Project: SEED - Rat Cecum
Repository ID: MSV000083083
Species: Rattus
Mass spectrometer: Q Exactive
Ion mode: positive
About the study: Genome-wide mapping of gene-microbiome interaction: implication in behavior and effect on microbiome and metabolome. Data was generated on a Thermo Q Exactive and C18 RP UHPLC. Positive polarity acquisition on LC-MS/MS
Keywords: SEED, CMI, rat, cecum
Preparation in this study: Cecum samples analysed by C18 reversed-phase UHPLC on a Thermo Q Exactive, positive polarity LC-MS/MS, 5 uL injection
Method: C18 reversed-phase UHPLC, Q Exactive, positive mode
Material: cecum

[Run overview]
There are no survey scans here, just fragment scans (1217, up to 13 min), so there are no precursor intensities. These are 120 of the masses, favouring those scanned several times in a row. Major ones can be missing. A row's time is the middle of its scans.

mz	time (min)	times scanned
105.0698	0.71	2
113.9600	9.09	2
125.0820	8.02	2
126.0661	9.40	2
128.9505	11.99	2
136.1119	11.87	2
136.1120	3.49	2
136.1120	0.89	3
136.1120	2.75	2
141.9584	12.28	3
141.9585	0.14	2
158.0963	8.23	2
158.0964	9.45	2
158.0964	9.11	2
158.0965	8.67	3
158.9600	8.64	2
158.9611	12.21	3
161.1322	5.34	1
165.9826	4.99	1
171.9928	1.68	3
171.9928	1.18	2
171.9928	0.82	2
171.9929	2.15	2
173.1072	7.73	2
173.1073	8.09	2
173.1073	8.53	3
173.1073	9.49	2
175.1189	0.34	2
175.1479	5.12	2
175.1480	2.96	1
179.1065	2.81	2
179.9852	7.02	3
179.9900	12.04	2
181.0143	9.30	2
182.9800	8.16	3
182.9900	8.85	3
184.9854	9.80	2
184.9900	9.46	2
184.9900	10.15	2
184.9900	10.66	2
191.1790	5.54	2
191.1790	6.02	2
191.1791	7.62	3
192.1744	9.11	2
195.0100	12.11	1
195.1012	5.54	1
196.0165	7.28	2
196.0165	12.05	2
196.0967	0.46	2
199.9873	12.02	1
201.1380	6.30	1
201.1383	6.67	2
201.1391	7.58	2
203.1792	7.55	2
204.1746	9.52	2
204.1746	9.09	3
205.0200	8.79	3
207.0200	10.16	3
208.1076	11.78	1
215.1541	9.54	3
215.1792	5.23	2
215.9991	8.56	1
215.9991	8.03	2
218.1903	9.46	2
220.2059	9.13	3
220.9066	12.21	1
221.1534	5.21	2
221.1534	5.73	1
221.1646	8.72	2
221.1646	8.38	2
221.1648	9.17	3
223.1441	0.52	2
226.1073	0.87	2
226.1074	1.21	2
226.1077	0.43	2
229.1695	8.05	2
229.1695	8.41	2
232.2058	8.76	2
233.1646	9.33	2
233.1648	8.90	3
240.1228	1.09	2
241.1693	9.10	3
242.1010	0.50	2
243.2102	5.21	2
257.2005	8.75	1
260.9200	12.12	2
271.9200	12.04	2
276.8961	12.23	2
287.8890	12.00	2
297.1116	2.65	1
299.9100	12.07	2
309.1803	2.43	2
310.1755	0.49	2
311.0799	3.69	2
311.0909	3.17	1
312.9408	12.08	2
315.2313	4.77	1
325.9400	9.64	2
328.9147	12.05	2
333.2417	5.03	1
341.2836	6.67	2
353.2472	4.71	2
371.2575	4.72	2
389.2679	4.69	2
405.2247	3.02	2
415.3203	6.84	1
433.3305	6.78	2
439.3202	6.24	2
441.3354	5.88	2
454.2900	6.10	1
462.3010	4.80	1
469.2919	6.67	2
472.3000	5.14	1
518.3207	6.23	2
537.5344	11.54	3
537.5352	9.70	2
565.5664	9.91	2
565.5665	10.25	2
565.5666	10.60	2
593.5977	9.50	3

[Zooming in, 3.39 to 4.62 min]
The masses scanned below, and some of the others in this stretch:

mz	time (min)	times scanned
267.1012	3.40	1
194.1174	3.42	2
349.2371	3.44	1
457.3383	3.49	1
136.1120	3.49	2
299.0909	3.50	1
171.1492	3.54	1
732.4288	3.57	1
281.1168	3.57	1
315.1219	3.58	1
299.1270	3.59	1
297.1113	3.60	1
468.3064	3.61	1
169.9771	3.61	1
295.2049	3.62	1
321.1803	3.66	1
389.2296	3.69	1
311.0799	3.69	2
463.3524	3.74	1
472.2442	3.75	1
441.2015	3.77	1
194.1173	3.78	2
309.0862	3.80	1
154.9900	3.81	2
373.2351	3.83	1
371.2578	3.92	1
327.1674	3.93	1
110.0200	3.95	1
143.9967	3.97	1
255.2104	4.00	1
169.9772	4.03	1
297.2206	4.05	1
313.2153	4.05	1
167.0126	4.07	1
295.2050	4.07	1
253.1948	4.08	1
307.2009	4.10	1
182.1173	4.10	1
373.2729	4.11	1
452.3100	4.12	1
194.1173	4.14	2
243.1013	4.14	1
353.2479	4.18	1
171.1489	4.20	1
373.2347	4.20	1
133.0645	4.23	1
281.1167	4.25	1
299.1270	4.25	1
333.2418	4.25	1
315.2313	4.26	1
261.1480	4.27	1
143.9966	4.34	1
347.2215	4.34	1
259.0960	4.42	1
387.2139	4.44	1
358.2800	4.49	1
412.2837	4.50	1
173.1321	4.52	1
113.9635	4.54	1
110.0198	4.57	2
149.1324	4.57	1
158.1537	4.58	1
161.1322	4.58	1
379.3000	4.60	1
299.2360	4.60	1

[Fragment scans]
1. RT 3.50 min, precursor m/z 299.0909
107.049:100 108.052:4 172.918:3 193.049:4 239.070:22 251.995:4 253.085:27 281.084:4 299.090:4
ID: Ion C17H15O5+, likely [M+H]+ of C17H14O5; structure open. Confidence 0.86.
Structure candidates for C17H14O5 [M+H]+, most likely first: 0.49 O=C1C=C(c2ccc(O)cc2O)C(Cc2ccc(O)cc2)O1 | 0.04 O=C(O)C=C1c2ccc(O)cc2OC1Cc1ccc(O)cc1 | 0.03 O=C1OC(Cc2ccc(O)cc2)C(c2ccc(O)cc2)=C1O | 0.44 other
Annotated peaks: 107.049 C7H7O+ | 239.070 C15H11O3+ (loss of C2H4O2) | 299.090 precursor

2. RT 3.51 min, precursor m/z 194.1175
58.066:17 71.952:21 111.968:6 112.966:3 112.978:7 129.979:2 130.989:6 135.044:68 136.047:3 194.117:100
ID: Ion C11H16NO2+, likely [M]+ of C11H16NO2; structure open. Confidence 0.81.
Structure candidates for C11H16NO2 [M]+, most likely first: 0.48 (4-carboxyphenyl)methyl-trimethylazanium, C[N+](C)(C)Cc1ccc(C(=O)O)cc1 | 0.03 (3-carboxyphenyl)methyl-trimethylazanium, C[N+](C)(C)Cc1cccc(C(=O)O)c1 | 0.49 other
Annotated peaks: 58.066 C3H8N+ | 135.044 C8H7O2+ (loss of C3H9N) | 194.117 precursor

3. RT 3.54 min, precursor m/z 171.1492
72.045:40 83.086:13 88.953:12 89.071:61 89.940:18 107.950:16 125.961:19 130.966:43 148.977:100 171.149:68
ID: Tentative composition C9H19N2O+.

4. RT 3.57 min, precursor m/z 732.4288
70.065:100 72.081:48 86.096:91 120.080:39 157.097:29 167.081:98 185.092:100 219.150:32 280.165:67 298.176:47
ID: Ion C36H58N7O9+, likely [M+H]+ of C36H57N7O9; structure open. A better scan would help confirm this. Confidence 0.89.
Annotated peaks: 70.065 C4H8N+ | 72.081 C4H10N+ | 86.096 C5H12N+ | 120.080 C8H10N+ | 157.097 C7H13N2O2+ | 167.081 C8H11N2O2+ | 185.092 C8H13N2O3+ | 219.150 C13H19N2O+ | 280.165 C14H22N3O3+ | 298.176 C14H24N3O4+

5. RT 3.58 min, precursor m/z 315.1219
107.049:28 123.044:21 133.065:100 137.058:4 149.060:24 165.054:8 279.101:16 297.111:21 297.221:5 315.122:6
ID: Ion C18H19O5+, likely [M+H]+ of C18H18O5; structure open. Confidence 0.97. Class: Furanoid lignans.
Structure candidates for C18H18O5 [M+H]+, most likely first: 0.26 5-Hydroxyenterolactone, O=C1OCC(Cc2cccc(O)c2)C1Cc1cc(O)cc(O)c1 | 0.10 4'-Hydroxyenterolactone, O=C1OCC(Cc2ccc(O)c(O)c2)C1Cc1cccc(O)c1 | 0.08 4-Hydroxyenterolactone, O=C1OCC(Cc2cccc(O)c2)C1Cc1ccc(O)c(O)c1 | 0.04 6'-Hydroxyenterolactone, O=C1OCC(Cc2cc(O)ccc2O)C1Cc1cccc(O)c1 | 0.04 6-Hydroxyenterolactone, O=C1OCC(Cc2cccc(O)c2)C1Cc1cc(O)ccc1O | 0.48 other
Annotated peaks: 107.049 C7H7O+ | 123.044 C7H7O2+ | 133.065 C9H9O+ | 149.060 C9H9O2+ | 165.054 C9H9O3+ | 279.101 C18H15O3+ (loss of 2 H2O) | 297.111 C18H17O4+ (loss of H2O) | 315.122 precursor

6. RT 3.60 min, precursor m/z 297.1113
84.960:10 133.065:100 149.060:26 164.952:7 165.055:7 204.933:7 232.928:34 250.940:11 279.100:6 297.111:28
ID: Elutes with scan 5, and the two masses fit one molecule, C18H18O5, as [M+H]+ there and [M+H-H2O]+ here. That would make the ion C18H17O4+.
Structure candidates for C18H18O5 [M+H-H2O]+, most likely first: 0.09 5-Hydroxyenterolactone, O=C1OCC(Cc2cccc(O)c2)C1Cc1cc(O)cc(O)c1 | 0.03 4-Hydroxyenterolactone, O=C1OCC(Cc2cccc(O)c2)C1Cc1ccc(O)c(O)c1 | 0.88 other
Annotated peaks: 133.065 C9H9O+ | 149.060 C9H9O2+ | 165.055 C9H9O3+ | 297.111 precursor

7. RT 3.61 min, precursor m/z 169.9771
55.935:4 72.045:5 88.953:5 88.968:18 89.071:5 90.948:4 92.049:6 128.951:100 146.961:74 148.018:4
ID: Reads as inorganic or metal-containing ion. Confidence 0.80.

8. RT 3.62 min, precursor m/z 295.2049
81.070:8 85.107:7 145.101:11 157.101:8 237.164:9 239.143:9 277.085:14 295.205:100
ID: Composition C21H27O+; not identified further. A better scan would help confirm this. Confidence 0.95.
Structure candidates for C21H26O [M+H]+, most likely first: 0.08 CC1CC=C2C3=C(CCC21C)C1(C)CCC(=O)C=C1C1CC31 | 0.07 C#CC12CCC(=C)C=C1CCC1C3CCC(=O)C3(C)CCC12 | 0.05 C=C1CC2=C(CCC3(C)C2=CCC3C)C2(C)CCC(=O)C=C12 | 0.03 CC(=O)C1=CC=C2C3=CC=C4CCCCC4(C)C3CCC12C | 0.77 other
Annotated peaks: 81.070 C6H9+ | 145.101 C11H13+ | 157.101 C12H13+ | 237.164 C18H21+ (loss of C3H6O) | 239.143 C17H19O+ (loss of C4H8) | 295.205 precursor

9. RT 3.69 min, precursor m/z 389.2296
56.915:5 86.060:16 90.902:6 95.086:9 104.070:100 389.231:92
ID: Tentative composition C21H34NaO5+. A better scan would help confirm this. Much of the strong signal is not assigned to this ion.

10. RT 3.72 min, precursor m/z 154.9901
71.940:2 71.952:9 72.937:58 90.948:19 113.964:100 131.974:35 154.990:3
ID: Reads as inorganic or metal-containing ion. Confidence 0.80.

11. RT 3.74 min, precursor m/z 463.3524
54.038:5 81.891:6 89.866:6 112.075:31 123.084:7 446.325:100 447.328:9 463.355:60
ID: Tentative composition C27H47N2O4+. Confidence 0.82.
Annotated peaks: 112.075 C6H10NO+ | 446.325 C27H44NO4+ (loss of NH3) | 463.355 precursor

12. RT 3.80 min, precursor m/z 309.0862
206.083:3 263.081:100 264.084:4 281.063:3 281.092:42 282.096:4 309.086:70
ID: Likely Flazin, O=C(O)c1cc2c([nH]c3ccccc32)c(-c2ccc(CO)o2)n1 (C17H12N2O4, [M+H]+). Confidence 0.75.
Structure candidates for C17H12N2O4 [M+H]+, most likely first: 0.75 Flazin, O=C(O)c1cc2c([nH]c3ccccc32)c(-c2ccc(CO)o2)n1 | 0.25 other
Annotated peaks: 263.081 C16H11N2O2+ (loss of CH2O2) | 281.092 C16H13N2O3+ (loss of CO) | 309.086 precursor

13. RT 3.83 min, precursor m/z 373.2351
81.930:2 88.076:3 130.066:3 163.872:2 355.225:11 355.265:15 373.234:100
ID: Composition C21H34NaO4+; not identified further. A better scan would help confirm this.

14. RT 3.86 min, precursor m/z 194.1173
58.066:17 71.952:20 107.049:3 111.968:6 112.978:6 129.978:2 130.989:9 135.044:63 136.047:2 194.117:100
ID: Ion C11H16NO2+, likely [M]+ of C11H16NO2; structure open. Confidence 0.81.
Structure candidates for C11H16NO2 [M]+, most likely first: 0.48 (4-carboxyphenyl)methyl-trimethylazanium, C[N+](C)(C)Cc1ccc(C(=O)O)cc1 | 0.03 (3-carboxyphenyl)methyl-trimethylazanium, C[N+](C)(C)Cc1cccc(C(=O)O)c1 | 0.49 other
Annotated peaks: 58.066 C3H8N+ | 107.049 C7H7O+ (loss of C4H9NO) | 135.044 C8H7O2+ (loss of C3H9N) | 194.117 precursor

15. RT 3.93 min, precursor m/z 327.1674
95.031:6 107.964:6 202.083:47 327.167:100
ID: Ion C17H24N2NaO3+, likely [M+Na]+ of C17H24N2O3; structure open. Confidence 0.86.
Annotated peaks: 202.083 C10H13NNaO2+ | 327.167 precursor

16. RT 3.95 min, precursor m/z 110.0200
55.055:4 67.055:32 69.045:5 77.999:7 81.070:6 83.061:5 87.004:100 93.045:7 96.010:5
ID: Reads as inorganic or metal-containing ion. A better scan would help confirm this. Confidence 0.90.

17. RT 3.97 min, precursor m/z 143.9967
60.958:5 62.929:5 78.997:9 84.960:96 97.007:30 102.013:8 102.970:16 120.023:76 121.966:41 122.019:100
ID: Reads as inorganic or metal-containing ion. A better scan would help confirm this. Confidence 0.78.

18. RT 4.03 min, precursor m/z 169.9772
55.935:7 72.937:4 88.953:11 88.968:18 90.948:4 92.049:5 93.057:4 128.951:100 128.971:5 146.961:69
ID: Reads as inorganic or metal-containing ion. Confidence 0.80.

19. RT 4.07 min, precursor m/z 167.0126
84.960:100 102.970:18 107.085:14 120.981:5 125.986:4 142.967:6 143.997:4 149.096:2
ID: Reads as inorganic or metal-containing ion. Confidence 0.80.

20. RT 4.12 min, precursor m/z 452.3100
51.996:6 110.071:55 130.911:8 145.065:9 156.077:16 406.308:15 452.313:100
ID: Ion C24H42N3O5+, likely [M+H]+ of C24H41N3O5; structure open. Confidence 0.80.
Structure candidates for C24H41N3O5 [M+H]+, most likely first: 0.12 O=C(O)CCCCCCCCCCCCCCCCC(=O)NC(Cc1cnc[nH]1)C(=O)O (in silico) | 0.07 O=C(CCCCCCCC1OC1CCCCCCCCO)NC(Cc1cnc[nH]1)C(=O)O (in silico) | 0.81 other
Annotated peaks: 110.071 C5H8N3+ | 145.065 C10H9O+ | 156.077 C6H10N3O2+ | 452.313 precursor

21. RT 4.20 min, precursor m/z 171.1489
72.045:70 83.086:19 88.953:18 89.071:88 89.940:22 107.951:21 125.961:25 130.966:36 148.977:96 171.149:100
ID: Tentative composition C9H19N2O+.

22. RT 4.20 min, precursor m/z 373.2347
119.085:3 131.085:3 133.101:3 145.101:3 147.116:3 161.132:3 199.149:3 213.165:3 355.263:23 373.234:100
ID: Tentative composition C21H34NaO4+. A better scan would help confirm this.

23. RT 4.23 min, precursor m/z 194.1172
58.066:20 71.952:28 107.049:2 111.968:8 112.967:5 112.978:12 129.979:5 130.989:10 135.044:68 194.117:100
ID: Ion C11H16NO2+, likely [M]+ of C11H16NO2; structure open. Confidence 0.81.
Structure candidates for C11H16NO2 [M]+, most likely first: 0.48 (4-carboxyphenyl)methyl-trimethylazanium, C[N+](C)(C)Cc1ccc(C(=O)O)cc1 | 0.03 (3-carboxyphenyl)methyl-trimethylazanium, C[N+](C)(C)Cc1cccc(C(=O)O)c1 | 0.49 other
Annotated peaks: 58.066 C3H8N+ | 135.044 C8H7O2+ (loss of C3H9N) | 194.117 precursor

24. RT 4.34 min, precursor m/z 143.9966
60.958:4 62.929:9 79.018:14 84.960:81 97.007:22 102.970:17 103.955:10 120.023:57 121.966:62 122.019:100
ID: Reads as inorganic or metal-containing ion. A better scan would help confirm this. Confidence 0.78.

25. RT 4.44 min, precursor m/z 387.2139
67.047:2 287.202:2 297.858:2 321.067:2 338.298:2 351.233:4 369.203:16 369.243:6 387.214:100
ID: Ion C21H32NaO5+, likely [M+Na]+ of C21H32O5; structure open.

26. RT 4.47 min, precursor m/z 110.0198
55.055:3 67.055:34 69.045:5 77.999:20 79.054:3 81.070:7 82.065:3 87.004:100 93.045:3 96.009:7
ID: Reads as inorganic or metal-containing ion. A better scan would help confirm this. Confidence 0.90.

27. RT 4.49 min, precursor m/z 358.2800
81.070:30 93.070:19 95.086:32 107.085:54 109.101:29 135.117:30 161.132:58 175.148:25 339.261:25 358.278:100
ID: By mass alone: 135.117 C10H15+, 109.101 C8H13+, 107.085 C8H11+, 95.086 C7H11+, 93.070 C7H9+, 81.070 C6H9+. Formula: undetermined. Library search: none.

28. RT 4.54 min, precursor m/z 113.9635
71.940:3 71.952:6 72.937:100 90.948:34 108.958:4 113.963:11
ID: Reads as inorganic or metal-containing ion. Confidence 0.80.

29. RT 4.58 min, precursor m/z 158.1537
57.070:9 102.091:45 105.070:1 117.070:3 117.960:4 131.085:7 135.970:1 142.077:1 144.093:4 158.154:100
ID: Ion C9H20NO+, likely [M+H]+ of C9H19NO; structure open. A better scan would help confirm this. Confidence 0.93.
Annotated peaks: 57.070 C4H9+ | 102.091 C5H12NO+ (loss of C4H8) | 158.154 precursor

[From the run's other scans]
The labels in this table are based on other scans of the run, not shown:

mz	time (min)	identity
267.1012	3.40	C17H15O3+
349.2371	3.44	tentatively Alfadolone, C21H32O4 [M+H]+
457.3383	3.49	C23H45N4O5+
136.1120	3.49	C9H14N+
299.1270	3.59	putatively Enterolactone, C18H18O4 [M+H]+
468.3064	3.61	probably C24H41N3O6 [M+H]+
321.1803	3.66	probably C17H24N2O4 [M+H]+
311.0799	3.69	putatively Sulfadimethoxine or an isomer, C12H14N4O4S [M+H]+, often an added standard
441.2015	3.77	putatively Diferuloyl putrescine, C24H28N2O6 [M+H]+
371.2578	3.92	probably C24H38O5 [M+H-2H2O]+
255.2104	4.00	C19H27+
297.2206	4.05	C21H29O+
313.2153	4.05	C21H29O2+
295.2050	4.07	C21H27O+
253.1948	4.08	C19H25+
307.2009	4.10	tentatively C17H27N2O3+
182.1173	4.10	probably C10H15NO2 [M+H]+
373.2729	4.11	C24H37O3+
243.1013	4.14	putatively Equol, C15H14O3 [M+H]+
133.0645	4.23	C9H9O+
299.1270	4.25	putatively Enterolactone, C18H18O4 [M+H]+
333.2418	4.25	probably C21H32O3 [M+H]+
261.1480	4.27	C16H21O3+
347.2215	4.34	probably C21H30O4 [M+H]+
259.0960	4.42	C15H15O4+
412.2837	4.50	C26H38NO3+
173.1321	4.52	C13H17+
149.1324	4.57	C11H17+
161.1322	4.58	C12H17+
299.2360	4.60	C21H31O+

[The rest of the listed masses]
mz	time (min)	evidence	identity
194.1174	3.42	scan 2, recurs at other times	probably C11H16NO2 [M]+ (perhaps background, or a peak's tail)
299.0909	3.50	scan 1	probably C17H14O5 [M+H]+
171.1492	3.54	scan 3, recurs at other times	tentatively C9H19N2O+ (perhaps background, or a peak's tail)
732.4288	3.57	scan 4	probably C36H57N7O9 [M+H]+
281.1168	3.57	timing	probably [M+H-H2O]+ of the molecule that gives 299.1270 (putatively Enterolactone)
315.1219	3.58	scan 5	probably C18H18O5 [M+H]+
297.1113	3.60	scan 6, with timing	probably [M+H-H2O]+ of the molecule that gives 315.1219 (C18H18O5)
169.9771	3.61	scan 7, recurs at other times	probably an inorganic or metal-containing ion (perhaps background, or a peak's tail)
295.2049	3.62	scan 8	probably C21H27O+
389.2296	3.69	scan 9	tentatively C21H34NaO5+ (the spectrum may be mixed)
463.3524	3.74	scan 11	tentatively C27H47N2O4+
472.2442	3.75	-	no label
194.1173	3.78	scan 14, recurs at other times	probably C11H16NO2 [M]+ (perhaps background, or a peak's tail)
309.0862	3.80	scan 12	likely Flazin, C17H12N2O4 [M+H]+
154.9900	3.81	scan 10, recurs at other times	probably an inorganic or metal-containing ion (perhaps background, or a peak's tail)
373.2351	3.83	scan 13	probably C21H34NaO4+
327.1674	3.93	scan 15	probably C17H24N2O3 [M+Na]+
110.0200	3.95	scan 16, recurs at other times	probably an inorganic or metal-containing ion (perhaps background, or a peak's tail)
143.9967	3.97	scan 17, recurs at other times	probably an inorganic or metal-containing ion (perhaps background, or a peak's tail)
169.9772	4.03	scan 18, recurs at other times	probably an inorganic or metal-containing ion (perhaps background, or a peak's tail)
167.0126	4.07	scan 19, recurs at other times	probably an inorganic or metal-containing ion (perhaps background, or a peak's tail)
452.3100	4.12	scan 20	probably C24H41N3O5 [M+H]+
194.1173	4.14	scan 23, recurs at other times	probably C11H16NO2 [M]+ (perhaps background, or a peak's tail)
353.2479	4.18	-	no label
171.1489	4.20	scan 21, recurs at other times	tentatively C9H19N2O+ (perhaps background, or a peak's tail)
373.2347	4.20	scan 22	tentatively C21H34NaO4+
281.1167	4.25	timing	probably [M+H-H2O]+ of the molecule that gives 299.1270 (putatively Enterolactone)
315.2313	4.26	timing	probably [M+H-H2O]+ of the molecule that gives 333.2418 (C21H32O3)
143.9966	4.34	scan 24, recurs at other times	probably an inorganic or metal-containing ion (perhaps background, or a peak's tail)
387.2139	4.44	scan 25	probably C21H32O5 [M+Na]+
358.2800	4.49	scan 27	no label
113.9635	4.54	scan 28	probably an inorganic or metal-containing ion
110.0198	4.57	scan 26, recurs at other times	probably an inorganic or metal-containing ion (perhaps background, or a peak's tail)
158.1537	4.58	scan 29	probably C9H19NO [M+H]+
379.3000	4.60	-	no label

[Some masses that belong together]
- At 3.58 min, 2 masses probably come from one molecule, C18H18O5: 315.1219 [M+H]+ and 297.1113 [M+H-H2O]+.
- At 3.59 min, 2 masses probably come from one molecule, putatively Enterolactone (C18H18O4): 299.1270 [M+H]+ and 281.1168 [M+H-H2O]+.
- At 4.25 min, 2 masses probably come from one molecule, putatively Enterolactone (C18H18O4): 299.1270 [M+H]+ and 281.1167 [M+H-H2O]+.
- At 4.25 min, 2 masses probably come from one molecule, C21H32O3: 333.2418 [M+H]+ and 315.2313 [M+H-H2O]+.